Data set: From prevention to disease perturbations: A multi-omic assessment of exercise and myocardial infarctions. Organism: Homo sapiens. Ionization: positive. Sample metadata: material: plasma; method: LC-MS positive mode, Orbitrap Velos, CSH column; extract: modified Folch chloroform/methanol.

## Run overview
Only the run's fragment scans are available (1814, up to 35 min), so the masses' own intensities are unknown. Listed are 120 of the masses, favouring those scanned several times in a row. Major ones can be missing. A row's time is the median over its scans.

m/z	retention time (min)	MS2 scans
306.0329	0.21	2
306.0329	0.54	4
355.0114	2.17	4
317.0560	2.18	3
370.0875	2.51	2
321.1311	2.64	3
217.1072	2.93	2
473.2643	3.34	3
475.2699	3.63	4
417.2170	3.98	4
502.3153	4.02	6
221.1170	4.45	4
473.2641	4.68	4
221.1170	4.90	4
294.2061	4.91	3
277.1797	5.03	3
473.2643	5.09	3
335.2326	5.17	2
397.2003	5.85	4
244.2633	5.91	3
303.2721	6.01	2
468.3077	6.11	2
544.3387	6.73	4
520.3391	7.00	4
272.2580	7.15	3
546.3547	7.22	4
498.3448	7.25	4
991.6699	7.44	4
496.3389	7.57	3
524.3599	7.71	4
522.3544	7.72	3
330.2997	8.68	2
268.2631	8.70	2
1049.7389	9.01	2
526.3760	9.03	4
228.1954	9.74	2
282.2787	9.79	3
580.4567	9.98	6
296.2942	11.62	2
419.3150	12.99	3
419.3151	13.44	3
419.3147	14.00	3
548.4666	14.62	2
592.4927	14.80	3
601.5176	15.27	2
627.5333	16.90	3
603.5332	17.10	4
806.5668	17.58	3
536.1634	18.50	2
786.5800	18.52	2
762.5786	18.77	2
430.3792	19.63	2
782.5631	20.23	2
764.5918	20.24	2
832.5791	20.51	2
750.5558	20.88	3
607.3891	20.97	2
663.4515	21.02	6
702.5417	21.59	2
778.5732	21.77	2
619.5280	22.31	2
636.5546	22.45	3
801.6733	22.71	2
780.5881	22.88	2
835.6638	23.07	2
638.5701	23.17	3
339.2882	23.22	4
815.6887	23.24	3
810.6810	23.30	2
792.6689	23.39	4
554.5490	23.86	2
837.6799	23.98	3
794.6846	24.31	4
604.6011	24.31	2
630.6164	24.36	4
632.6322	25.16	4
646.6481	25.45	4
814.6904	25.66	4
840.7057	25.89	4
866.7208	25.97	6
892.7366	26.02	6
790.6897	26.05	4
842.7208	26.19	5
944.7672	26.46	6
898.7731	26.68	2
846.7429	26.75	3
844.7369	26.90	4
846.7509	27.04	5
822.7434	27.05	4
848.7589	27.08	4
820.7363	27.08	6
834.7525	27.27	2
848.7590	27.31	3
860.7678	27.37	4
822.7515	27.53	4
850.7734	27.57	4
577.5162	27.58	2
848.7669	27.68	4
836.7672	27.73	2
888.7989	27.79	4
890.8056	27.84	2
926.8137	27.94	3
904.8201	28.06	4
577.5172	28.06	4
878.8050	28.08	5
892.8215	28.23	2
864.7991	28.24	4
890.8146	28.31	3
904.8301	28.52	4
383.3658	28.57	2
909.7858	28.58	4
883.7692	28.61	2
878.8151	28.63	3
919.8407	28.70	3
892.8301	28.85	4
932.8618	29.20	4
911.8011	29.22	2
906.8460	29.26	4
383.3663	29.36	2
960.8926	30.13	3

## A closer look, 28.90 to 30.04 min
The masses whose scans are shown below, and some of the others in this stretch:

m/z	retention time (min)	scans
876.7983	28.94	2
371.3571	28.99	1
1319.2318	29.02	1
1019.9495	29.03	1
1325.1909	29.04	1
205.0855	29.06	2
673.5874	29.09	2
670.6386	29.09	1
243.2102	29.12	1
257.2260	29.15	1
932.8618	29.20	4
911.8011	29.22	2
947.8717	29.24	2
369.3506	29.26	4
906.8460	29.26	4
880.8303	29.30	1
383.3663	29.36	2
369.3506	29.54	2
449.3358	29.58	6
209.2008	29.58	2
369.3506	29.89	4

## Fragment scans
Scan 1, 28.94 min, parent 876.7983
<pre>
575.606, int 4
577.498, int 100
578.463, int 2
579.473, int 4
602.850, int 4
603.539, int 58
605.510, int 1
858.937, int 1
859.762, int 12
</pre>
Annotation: Ion formula C55H106NO6+; adduct and structure open. Much of the strong signal is not assigned to this ion.

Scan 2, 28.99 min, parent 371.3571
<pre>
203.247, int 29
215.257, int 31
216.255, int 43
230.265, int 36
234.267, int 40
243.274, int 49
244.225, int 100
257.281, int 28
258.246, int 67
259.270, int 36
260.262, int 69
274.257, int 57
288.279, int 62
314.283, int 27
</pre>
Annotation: Best ion formula, uncertain: C27H45+. What was isolated is the M+2 isotope of that ion.

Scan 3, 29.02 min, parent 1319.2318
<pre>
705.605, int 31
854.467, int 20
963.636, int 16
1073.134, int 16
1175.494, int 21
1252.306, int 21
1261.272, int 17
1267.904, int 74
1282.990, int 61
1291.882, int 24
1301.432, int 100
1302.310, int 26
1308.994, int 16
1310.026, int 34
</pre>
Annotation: Ion formula C90H160NO4+; adduct and structure open. Another ion of the same compound would help confirm this. Much of the strong signal is not assigned to this ion.

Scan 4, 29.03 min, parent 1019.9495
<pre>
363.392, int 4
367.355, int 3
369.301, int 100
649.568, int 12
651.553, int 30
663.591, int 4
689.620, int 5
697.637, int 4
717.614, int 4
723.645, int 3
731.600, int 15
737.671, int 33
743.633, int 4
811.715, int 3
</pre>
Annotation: Best ion formula, uncertain: C72H123O2+. This scan alone may not settle the call. Much of the strong signal is not assigned to this ion.

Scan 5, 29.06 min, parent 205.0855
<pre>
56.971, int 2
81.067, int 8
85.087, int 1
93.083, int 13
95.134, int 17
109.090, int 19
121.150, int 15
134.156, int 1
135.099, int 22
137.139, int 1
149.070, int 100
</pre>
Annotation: Ion formula C12H13O3+; adduct and structure open. This scan alone may not settle the call. Much of the strong signal is not assigned to this ion.

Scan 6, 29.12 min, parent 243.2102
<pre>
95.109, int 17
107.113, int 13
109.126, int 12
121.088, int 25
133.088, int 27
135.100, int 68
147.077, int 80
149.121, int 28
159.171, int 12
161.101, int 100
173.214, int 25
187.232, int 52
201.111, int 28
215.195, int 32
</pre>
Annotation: Ion formula C18H27+; adduct and structure open. This scan alone may not settle the call. Much of the strong signal is not assigned to this ion.

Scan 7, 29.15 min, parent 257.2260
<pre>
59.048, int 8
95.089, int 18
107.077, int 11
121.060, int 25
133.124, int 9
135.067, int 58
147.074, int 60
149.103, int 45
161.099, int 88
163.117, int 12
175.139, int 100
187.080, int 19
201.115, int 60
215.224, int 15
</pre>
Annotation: Ion formula C19H29+; adduct and structure open. This scan alone may not settle the call. Much of the strong signal is not assigned to this ion.

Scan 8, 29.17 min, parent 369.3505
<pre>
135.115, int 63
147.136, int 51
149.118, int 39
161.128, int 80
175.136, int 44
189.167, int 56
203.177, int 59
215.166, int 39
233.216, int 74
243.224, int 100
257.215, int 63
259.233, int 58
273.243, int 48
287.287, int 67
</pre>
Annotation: Best ion formula, uncertain: C27H45+. This scan alone may not settle the call. Much of the strong signal is not assigned to this ion.

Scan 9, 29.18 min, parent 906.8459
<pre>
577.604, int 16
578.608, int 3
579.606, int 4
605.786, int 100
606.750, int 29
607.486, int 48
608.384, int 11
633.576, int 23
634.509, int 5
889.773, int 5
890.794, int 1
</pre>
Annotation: Best ion formula, uncertain: C57H112NO6+.

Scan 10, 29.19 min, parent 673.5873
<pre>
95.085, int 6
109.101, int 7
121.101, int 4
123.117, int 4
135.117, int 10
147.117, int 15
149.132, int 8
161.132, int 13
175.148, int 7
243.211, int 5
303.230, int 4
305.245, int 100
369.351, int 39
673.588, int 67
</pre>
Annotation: C45H78NaO2+; most likely C45H78O2 as [M+Na]+. No structure assigned.
Fragment ions: 95.085 = C7H11+ | 109.101 = C8H13+ | 121.101 = C9H13+ | 123.117 = C9H15+ | 135.117 = C10H15+ | 147.117 = C11H15+ | 149.132 = C11H17+ | 161.132 = C12H17+ | 175.148 = C13H19+ | 243.211 = C18H27+ | 303.230 = C18H32NaO2+ | 305.245 = C18H34NaO2+ | 369.351 = C27H45+ | 673.588 = precursor

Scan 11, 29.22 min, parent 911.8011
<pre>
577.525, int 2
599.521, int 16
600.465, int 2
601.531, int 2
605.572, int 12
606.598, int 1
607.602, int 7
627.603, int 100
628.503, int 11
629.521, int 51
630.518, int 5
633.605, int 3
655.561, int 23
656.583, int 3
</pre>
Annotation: C57H108NaO6+; most likely C57H108O6 as [M+Na]+. No structure assigned. Class: Glycerolipids. This scan alone may not settle the call.
Fragment ions: 607.602 = C40H79O3+ | 627.603 = C41H80NaO2+ | 628.503 = C38H69NaO5+• | 655.561 = C41H76NaO4+

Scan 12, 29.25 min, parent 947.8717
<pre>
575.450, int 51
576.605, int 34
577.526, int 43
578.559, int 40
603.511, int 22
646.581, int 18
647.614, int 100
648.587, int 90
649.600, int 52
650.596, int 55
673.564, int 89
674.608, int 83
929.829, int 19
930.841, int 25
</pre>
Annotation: Best ion formula, uncertain: C59H115N2O6+. This scan alone may not settle the call.

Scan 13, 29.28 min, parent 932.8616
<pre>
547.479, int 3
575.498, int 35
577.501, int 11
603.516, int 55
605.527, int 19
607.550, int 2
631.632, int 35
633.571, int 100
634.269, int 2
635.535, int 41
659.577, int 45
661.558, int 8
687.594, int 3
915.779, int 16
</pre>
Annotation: Ion formula C59H114NO6+; adduct and structure open.

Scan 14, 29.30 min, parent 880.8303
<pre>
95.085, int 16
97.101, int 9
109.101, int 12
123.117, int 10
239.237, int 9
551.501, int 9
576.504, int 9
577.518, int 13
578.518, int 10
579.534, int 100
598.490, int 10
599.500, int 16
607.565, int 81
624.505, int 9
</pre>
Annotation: [M+NH4]+ of TG 52:0, C55H106O6 (rule-based lipid annotation). Sum composition; the individual chains are not resolved.
Fragment ions: 95.085 = C7H11+ | 97.101 = C7H13+ | 109.101 = C8H13+ | 123.117 = C9H15+ | 239.237 = C16H31O+ | 579.534 = C37H71O4+ | 607.565 = C39H75O4+

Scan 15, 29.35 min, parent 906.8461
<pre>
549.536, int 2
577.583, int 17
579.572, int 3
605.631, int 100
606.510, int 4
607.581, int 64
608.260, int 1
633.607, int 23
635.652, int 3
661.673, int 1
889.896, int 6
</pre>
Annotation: Elutes with scan 11, and the two masses fit one molecule, C57H108O6, as [M+Na]+ there and [M+NH4]+ here. The ion is then C57H112NO6+.

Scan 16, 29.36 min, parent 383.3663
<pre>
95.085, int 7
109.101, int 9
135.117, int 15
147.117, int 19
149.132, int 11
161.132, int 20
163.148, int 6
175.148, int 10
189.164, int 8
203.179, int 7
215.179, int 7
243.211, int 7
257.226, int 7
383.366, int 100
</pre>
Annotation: Ion formula C28H47+; adduct and structure open. Class: Steroids and steroid derivatives.
Fragment ions: 95.085 = C7H11+ | 109.101 = C8H13+ | 135.117 = C10H15+ | 147.117 = C11H15+ | 149.132 = C11H17+ | 161.132 = C12H17+ | 163.148 = C12H19+ | 175.148 = C13H19+ | 189.164 = C14H21+ (C14H26 lost) | 203.179 = C15H23+ (C13H24 lost) | 215.179 = C16H23+ (C12H24 lost) | 243.211 = C18H27+ (C10H20 lost) | 257.226 = C19H29+ (C9H18 lost) | 383.366 = precursor

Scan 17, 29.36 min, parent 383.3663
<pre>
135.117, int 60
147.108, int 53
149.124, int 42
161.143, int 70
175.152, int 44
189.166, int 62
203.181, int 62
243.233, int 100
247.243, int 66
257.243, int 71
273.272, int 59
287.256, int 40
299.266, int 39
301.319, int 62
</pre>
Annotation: Ion formula C28H47+; adduct and structure open. This scan alone may not settle the call. Much of the strong signal is not assigned to this ion.

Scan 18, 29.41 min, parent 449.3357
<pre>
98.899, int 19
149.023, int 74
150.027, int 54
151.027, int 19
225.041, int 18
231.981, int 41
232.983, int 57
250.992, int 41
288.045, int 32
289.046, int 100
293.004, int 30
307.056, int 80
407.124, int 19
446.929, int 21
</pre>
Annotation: Best ion formula, uncertain: C26H45N2O4+. This scan alone may not settle the call.

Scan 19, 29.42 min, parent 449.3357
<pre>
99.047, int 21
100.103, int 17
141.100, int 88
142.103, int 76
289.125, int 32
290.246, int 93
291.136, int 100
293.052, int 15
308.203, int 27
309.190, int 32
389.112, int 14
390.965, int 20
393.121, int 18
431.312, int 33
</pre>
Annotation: Best ion formula, uncertain: C26H45N2O4+. This scan alone may not settle the call. Much of the strong signal is not assigned to this ion.

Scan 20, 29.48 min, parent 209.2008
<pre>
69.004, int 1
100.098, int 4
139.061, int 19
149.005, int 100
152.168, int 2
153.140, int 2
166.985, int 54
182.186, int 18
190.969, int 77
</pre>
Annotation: Ion formula C13H25N2+; adduct and structure open. This scan alone may not settle the call. Much of the strong signal is not assigned to this ion.

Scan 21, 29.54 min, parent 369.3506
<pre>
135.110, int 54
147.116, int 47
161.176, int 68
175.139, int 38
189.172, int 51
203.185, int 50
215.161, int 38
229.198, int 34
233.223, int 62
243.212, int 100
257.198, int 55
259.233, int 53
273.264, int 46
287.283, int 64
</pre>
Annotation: Best ion formula, uncertain: C27H45+. This scan alone may not settle the call. Much of the strong signal is not assigned to this ion.

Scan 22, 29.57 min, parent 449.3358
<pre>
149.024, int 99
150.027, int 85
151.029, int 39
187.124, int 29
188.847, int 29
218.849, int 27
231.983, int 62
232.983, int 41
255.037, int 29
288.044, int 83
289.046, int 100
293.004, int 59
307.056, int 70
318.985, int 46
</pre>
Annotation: Best ion formula, uncertain: C26H45N2O4+. This scan alone may not settle the call.

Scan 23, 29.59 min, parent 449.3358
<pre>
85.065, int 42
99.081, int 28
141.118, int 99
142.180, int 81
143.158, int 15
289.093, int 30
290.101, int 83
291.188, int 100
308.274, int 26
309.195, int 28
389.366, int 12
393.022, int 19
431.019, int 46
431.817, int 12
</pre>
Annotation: Best ion formula, uncertain: C26H45N2O4+. This scan alone may not settle the call. Much of the strong signal is not assigned to this ion.

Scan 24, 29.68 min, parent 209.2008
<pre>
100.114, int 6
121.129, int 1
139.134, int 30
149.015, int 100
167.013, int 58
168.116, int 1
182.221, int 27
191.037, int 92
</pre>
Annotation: Ion formula C13H25N2+; adduct and structure open. This scan alone may not settle the call. Much of the strong signal is not assigned to this ion.

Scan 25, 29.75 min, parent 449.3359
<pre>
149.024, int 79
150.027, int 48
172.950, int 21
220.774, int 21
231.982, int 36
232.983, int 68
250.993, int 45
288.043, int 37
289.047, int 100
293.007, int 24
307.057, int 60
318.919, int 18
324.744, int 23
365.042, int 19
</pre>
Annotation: Best ion formula, uncertain: C26H45N2O4+. This scan alone may not settle the call.

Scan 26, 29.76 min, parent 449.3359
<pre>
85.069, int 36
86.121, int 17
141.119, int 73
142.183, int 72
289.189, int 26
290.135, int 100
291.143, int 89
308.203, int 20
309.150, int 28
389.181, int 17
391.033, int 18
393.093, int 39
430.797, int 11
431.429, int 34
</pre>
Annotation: Best ion formula, uncertain: C26H45N2O4+. This scan alone may not settle the call. Much of the strong signal is not assigned to this ion.

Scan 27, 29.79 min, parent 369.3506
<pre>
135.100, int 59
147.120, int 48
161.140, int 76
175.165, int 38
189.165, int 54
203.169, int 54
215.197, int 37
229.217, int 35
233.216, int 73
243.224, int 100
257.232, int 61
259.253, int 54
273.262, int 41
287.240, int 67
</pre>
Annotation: Best ion formula, uncertain: C27H45+. This scan alone may not settle the call. Much of the strong signal is not assigned to this ion.

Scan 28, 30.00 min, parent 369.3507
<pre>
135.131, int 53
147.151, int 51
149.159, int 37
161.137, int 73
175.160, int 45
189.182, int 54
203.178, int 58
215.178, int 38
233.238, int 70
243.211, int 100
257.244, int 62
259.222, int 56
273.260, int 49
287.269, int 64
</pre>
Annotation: Best ion formula, uncertain: C27H45+. Much of the strong signal is not assigned to this ion.

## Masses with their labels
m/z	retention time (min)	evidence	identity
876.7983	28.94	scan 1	probably C55H106NO6+ (the spectrum may be mixed)
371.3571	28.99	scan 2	perhaps an isotope peak of C27H45+
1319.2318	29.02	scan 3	probably C90H160NO4+ (the spectrum may be mixed)
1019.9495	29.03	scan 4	tentatively C72H123O2+ (the spectrum may be mixed)
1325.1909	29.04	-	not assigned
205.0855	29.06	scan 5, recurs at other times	probably C12H13O3+ (the spectrum may be mixed) (perhaps background, or a peak's tail)
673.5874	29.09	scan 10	probably C45H78O2 [M+Na]+
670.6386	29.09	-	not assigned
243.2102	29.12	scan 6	probably C18H27+ (the spectrum may be mixed)
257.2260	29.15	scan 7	probably C19H29+ (the spectrum may be mixed)
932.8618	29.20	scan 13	probably C59H114NO6+
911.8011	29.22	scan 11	probably C57H108O6 [M+Na]+
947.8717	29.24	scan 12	tentatively C59H115N2O6+
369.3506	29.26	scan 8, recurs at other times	tentatively C27H45+ (the spectrum may be mixed) (perhaps background, or a peak's tail)
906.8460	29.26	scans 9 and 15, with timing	probably [M+NH4]+ of the molecule that gives 911.8011 (C57H108O6)
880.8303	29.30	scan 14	TG 52:0, C55H106O6 [M+NH4]+
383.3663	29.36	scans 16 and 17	C28H47+
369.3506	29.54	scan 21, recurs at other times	tentatively C27H45+ (the spectrum may be mixed) (perhaps background, or a peak's tail)
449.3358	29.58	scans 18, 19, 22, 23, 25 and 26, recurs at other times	tentatively C26H45N2O4+ (perhaps background, or a peak's tail)
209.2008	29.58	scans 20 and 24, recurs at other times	probably C13H25N2+ (the spectrum may be mixed) (perhaps background, or a peak's tail)
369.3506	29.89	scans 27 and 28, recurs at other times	tentatively C27H45+ (the spectrum may be mixed) (perhaps background, or a peak's tail)

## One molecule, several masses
- At 29.22 min, 2 masses probably come from one molecule, C57H108O6: 911.8011 [M+Na]+ and 906.8460 [M+NH4]+.